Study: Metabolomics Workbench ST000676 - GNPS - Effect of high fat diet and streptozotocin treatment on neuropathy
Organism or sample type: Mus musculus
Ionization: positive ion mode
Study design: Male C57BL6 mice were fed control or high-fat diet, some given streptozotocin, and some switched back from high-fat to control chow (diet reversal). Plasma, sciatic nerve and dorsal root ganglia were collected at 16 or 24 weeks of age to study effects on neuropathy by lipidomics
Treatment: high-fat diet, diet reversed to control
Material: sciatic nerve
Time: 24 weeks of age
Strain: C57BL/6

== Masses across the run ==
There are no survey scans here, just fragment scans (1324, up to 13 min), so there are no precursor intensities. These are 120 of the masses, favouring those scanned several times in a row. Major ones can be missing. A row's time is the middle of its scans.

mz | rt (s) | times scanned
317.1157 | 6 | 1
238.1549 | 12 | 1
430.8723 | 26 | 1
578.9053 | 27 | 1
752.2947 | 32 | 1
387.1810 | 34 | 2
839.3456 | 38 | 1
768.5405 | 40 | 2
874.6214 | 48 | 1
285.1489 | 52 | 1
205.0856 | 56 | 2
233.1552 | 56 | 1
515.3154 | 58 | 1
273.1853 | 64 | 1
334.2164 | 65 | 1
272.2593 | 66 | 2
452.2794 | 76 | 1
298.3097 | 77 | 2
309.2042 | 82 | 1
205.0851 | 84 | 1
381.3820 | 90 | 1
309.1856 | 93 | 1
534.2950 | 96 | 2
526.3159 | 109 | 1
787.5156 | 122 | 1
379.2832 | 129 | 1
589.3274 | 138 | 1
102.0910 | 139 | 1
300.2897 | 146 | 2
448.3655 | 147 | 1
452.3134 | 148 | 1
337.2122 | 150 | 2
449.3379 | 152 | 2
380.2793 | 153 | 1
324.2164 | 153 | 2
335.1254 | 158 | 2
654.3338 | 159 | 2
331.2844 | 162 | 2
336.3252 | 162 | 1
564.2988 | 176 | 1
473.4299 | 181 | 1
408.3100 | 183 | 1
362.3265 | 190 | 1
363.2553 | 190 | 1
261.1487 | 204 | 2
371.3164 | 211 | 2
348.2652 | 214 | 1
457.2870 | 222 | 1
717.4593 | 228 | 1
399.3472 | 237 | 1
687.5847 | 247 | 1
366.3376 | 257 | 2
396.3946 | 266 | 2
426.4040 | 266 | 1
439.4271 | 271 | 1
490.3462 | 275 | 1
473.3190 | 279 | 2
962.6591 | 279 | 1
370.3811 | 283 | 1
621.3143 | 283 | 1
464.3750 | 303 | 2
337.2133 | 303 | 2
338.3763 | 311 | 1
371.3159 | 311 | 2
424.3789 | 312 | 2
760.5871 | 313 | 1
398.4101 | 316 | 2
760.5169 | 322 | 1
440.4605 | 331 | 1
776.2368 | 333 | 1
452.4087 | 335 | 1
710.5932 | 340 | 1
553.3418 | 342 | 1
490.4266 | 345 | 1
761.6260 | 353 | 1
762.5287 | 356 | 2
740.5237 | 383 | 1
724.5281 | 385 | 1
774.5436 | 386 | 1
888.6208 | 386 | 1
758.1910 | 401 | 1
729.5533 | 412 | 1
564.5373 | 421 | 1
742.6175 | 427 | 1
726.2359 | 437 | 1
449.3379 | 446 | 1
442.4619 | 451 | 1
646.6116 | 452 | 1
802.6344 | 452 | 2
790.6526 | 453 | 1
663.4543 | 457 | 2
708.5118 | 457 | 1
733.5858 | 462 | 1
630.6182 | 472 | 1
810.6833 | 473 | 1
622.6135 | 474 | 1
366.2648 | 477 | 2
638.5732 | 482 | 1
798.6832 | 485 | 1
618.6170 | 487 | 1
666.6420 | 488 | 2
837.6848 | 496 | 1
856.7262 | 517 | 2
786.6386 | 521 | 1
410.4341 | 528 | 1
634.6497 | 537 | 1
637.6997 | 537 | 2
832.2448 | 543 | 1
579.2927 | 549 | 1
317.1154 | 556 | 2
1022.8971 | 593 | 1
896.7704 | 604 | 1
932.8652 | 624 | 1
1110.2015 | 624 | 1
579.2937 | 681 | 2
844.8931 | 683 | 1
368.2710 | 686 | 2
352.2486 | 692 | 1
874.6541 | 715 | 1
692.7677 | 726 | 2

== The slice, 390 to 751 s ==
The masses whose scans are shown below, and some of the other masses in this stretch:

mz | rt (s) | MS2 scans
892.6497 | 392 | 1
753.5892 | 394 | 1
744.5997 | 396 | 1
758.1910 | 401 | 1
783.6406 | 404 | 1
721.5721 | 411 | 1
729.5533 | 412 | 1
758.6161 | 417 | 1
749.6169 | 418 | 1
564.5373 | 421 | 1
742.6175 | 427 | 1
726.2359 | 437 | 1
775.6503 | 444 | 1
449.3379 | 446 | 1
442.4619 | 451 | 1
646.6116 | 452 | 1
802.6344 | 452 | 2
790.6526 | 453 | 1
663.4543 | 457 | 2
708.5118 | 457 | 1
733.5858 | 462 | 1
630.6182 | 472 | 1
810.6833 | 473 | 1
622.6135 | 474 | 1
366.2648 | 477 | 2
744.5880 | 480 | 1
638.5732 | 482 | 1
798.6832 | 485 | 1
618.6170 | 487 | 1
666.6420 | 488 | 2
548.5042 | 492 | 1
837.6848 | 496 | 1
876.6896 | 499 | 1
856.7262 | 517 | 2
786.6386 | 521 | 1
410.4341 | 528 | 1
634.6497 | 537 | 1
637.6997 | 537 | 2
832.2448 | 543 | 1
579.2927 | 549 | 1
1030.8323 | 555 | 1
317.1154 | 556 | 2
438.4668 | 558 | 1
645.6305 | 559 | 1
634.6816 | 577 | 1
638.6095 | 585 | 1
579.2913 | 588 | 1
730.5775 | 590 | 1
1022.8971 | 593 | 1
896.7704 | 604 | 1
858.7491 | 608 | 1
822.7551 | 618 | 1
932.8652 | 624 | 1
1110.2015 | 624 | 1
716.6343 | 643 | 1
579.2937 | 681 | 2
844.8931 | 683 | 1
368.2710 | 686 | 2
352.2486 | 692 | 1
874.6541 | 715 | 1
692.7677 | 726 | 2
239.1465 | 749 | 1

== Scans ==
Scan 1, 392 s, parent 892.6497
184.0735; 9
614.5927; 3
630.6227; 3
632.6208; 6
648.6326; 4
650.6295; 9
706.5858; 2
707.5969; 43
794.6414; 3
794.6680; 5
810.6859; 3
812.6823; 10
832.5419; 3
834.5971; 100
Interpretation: Best ion formula, uncertain: C48H92NO11S+. The selected precursor is its M+2 isotope peak.

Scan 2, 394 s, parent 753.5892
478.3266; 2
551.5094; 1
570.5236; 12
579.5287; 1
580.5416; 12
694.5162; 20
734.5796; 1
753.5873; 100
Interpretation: Likely formula C41H83N2O6P ([M+Na]+, ion C41H83N2NaO6P+). Class: Sphingolipids.
Peak formulas, by exact mass: 551.5094 C32H68N2NaO3+; 694.5162 C38H74NNaO6P+ (loss of C3H9N); 753.5873 C41H83N2NaO6P+ (precursor)

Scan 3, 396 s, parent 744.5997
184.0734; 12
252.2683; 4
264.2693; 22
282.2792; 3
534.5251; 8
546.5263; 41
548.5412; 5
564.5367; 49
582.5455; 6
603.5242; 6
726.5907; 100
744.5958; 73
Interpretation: A weak lead: HexCer 36:1;O3, C42H81NO9, [M+H]+.
Peak formulas, by exact mass: 264.2693 C18H34N+; 534.5251 C35H68NO2+; 546.5263 C36H68NO2+; 548.5412 C36H70NO2+; 564.5367 C36H70NO3+; 582.5455 C36H72NO4+; 726.5907 C42H80NO8+ (loss of H2O); 744.5958 C42H82NO9+ (precursor)

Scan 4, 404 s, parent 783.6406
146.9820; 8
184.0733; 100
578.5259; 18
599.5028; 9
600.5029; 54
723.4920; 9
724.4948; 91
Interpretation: Likely formula C45H87N2O6P ([M+H]+, ion C45H88N2O6P+).

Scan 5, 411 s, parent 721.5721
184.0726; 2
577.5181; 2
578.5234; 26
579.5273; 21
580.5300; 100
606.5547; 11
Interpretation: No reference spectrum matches. Tentative formulas, best first: C42H77N2O7+ 0.19.

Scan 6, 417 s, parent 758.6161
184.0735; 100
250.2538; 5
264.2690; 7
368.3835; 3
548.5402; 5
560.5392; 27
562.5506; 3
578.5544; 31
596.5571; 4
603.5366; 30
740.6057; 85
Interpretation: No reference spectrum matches. No confident formula. Mass differences fit H2O to 740.6057, C6H12O6 to 578.5544.

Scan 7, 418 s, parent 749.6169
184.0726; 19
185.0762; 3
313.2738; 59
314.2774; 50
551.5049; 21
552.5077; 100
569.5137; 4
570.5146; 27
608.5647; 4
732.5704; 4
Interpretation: A weak lead: PC O-33:1, C41H82NO7P, [M+NH4]+.
Peak formulas, by exact mass: 184.0726 C5H15NO4P+; 313.2738 C19H37O3+; 551.5049 C35H67O4+

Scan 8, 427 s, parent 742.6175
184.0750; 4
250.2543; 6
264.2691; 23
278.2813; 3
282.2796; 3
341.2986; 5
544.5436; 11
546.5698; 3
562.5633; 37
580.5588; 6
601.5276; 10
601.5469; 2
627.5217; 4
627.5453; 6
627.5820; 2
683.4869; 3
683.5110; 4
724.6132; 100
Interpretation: Composition C43H84NO8+; not identified further.

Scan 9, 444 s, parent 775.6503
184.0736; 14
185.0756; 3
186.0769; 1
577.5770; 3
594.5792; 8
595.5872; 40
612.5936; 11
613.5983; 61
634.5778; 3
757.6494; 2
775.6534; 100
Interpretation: A weak lead: HexCer 38:0;O3, C44H87NO9, [M+H]+. The selected precursor is its M+1 isotope peak.

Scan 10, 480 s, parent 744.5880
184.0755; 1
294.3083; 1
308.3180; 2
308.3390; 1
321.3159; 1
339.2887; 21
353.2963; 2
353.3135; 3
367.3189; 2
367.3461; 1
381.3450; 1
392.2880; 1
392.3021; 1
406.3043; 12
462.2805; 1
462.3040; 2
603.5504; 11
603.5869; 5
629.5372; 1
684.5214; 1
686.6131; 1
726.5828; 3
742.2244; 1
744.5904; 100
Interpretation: Likely formula C42H82NO7P ([M+H]+, ion C42H83NO7P+). Class: Glycerophospholipids. A better scan would help confirm this.
Peak formulas, by exact mass: 184.0755 C12H10NO+; 321.3159 C22H41O+; 339.2887 C21H39O3+; 367.3189 C23H43O3+; 726.5828 C42H81NO6P+ (loss of H2O); 744.5904 C42H83NO7P+ (precursor)

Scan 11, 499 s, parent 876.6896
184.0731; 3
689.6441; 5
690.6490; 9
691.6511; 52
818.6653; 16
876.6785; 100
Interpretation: Composition C50H95NNaO9+; not identified further. This ion alone may not settle the call.

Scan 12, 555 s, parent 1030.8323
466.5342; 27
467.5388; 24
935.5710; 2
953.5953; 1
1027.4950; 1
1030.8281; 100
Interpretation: Likely formula C60H113NO10 ([M+Na]+, ion C60H113NNaO10+). This ion alone may not settle the call.
Peak formulas, by exact mass: 466.5342 C32H68N+; 1030.8281 C60H113NNaO10+ (precursor)

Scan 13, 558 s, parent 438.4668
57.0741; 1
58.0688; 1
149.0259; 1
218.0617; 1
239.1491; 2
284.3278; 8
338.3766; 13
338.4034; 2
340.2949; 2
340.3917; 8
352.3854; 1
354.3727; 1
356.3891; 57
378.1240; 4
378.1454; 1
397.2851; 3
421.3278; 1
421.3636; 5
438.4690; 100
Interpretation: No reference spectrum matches. Tentative formulas, best first: C29H60NO+ 0.58. The first would be C29H59NO as [M+H]+. If C29H60NO+: assigned ions: 356.3891 C23H50NO+, 340.3917 C23H50N+, 338.3766 C23H48N+.

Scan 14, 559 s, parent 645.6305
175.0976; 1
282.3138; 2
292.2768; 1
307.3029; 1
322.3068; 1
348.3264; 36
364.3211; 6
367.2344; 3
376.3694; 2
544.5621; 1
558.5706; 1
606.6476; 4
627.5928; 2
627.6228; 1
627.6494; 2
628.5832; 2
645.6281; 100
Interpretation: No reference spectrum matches. Tentative formulas, best first: C42H81N2O2+ 0.76. The first would be C42H80N2O2 as [M+H]+. If C42H81N2O2+: peaks explained: 364.3211 C23H42NO2+, 348.3264 C23H42NO+, 282.3138 C19H40N+.

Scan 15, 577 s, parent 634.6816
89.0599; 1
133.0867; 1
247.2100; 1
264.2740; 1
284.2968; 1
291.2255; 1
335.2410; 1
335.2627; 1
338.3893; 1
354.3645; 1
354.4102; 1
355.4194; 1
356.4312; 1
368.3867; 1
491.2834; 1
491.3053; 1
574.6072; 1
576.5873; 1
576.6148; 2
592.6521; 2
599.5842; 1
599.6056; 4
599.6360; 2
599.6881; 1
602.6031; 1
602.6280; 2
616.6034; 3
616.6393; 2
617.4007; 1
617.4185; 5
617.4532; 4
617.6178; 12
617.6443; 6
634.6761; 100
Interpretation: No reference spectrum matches. No confident formula. Low-mass fragments fit 133.0867 C6H13O3+, 89.0599 C4H9O2+.

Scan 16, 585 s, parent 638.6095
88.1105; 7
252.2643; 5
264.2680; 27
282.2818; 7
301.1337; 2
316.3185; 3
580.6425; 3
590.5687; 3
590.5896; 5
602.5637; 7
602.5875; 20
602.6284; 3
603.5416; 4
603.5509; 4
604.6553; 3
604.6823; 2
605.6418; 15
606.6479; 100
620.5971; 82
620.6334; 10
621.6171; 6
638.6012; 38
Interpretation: Reads as inorganic or metal-containing ion.

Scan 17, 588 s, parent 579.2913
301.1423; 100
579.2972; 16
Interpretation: Best ion formula, uncertain: C32H44NaO8+. A better scan would help confirm this.

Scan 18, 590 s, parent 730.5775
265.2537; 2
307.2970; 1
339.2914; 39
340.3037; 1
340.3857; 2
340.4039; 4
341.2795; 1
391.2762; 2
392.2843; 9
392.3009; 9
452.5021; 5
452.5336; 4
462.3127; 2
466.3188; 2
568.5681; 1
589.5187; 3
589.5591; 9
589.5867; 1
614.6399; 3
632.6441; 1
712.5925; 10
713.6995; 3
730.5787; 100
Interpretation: Likely formula C41H80NO7P ([M+H]+, ion C41H81NO7P+).
Peak formulas, by exact mass: 265.2537 C18H33O+; 339.2914 C24H37N+•; 589.5187 C38H69O4+; 730.5787 C41H81NO7P+ (precursor)

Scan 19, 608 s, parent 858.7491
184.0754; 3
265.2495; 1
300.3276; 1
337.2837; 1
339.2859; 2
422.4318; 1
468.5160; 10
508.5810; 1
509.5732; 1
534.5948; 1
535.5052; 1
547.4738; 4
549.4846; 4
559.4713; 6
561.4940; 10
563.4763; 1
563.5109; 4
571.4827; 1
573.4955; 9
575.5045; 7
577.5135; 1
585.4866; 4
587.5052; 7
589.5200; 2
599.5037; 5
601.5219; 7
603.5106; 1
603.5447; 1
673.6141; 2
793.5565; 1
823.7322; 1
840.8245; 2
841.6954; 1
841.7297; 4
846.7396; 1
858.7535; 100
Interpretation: Best ion formula, uncertain: C54H100NO6+. Class: Glycerolipids. A better scan would help confirm this.
Peak formulas, by exact mass: 184.0754 C12H10NO+; 300.3276 C19H42NO+; 468.5160 C31H66NO+; 508.5810 C35H74N+; 534.5948 C37H76N+; 535.5052 C35H67O3+; 547.4738 C35H63O4+; 549.4846 C35H65O4+; 559.4713 C36H63O4+; 575.5045 C37H67O4+; 585.4866 C38H65O4+; 587.5052 C38H67O4+; 589.5200 C38H69O4+; 599.5037 C39H67O4+; 601.5219 C39H69O4+; 673.6141 C44H81O4+; 841.7297 C54H97O6+ (loss of NH3); 858.7535 C54H100NO6+ (precursor)

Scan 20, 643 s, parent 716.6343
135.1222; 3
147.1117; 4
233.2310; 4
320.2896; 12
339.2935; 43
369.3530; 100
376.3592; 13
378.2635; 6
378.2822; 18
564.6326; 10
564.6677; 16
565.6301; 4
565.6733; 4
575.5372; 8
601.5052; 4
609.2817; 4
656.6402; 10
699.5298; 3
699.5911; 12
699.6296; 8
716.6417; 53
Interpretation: Best ion formula, uncertain: C49H82NO2+. A better scan would help confirm this.
Peak formulas, by exact mass: 339.2935 C24H37N+•; 369.3530 C27H45+; 376.3592 C25H46NO+; 716.6417 C49H82NO2+ (precursor)

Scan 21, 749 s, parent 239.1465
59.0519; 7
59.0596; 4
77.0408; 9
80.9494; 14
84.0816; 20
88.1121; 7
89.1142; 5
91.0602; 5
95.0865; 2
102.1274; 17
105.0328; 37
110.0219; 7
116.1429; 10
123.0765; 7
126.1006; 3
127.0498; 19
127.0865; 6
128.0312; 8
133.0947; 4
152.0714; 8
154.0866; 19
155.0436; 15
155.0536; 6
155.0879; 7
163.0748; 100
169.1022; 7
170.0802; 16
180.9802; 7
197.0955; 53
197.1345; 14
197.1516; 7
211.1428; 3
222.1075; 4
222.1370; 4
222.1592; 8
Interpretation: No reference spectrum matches. No confident formula. Mass differences fit C2H2O to 197.1345. Low-mass fragments fit 116.1429 C7H18N+, 102.1274 C6H16N+, 88.1121 C5H14N+.

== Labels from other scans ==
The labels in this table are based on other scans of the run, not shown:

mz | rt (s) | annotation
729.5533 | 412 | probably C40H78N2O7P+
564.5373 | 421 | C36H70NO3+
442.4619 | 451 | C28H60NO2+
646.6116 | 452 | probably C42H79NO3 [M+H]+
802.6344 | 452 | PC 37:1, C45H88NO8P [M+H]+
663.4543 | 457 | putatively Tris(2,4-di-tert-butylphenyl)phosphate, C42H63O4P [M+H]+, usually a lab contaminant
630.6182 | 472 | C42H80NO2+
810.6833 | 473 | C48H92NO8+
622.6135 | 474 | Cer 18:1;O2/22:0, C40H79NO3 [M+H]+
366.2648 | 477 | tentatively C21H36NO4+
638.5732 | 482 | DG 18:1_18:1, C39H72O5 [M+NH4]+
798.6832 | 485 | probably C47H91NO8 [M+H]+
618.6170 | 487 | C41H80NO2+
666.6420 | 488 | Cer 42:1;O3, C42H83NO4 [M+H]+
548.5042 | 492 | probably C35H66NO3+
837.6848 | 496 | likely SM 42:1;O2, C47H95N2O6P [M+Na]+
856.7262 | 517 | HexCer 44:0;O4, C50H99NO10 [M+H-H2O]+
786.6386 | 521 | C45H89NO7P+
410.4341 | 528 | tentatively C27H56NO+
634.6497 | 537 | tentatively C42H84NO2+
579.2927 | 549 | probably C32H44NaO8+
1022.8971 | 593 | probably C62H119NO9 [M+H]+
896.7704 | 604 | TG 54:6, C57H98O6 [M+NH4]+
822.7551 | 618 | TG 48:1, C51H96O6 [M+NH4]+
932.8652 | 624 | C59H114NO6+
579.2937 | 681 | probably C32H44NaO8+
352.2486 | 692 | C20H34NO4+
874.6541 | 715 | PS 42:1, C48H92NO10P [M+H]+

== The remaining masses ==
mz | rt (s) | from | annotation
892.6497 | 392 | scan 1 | perhaps an isotope peak of C48H92NO11S+
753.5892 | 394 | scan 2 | probably C41H83N2O6P [M+Na]+
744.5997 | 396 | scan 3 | tentatively HexCer 36:1;O3, C42H81NO9 [M+H]+
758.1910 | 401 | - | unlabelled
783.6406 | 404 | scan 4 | probably C45H87N2O6P [M+H]+
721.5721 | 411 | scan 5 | unlabelled
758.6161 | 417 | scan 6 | unlabelled
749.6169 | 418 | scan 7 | tentatively PC O-33:1, C41H82NO7P [M+NH4]+
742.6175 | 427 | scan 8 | probably C43H84NO8+
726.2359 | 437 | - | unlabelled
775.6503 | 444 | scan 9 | perhaps an isotope peak of C44H88NO9+
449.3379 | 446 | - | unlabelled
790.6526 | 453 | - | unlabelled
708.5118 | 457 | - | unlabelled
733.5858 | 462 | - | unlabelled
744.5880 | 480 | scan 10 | probably C42H82NO7P [M+H]+
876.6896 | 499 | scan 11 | probably C50H95NNaO9+
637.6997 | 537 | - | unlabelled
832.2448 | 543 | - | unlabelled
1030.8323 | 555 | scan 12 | probably C60H113NO10 [M+Na]+
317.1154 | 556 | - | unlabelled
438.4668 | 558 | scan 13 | unlabelled
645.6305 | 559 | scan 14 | unlabelled
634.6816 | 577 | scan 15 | unlabelled
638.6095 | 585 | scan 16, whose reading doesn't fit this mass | unlabelled
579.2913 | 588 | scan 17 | tentatively C32H44NaO8+
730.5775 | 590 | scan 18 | probably C41H80NO7P [M+H]+
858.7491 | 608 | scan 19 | tentatively C54H100NO6+
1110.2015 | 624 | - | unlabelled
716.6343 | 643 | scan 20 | tentatively C49H82NO2+
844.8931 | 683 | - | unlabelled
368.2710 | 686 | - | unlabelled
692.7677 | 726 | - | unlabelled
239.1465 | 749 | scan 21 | unlabelled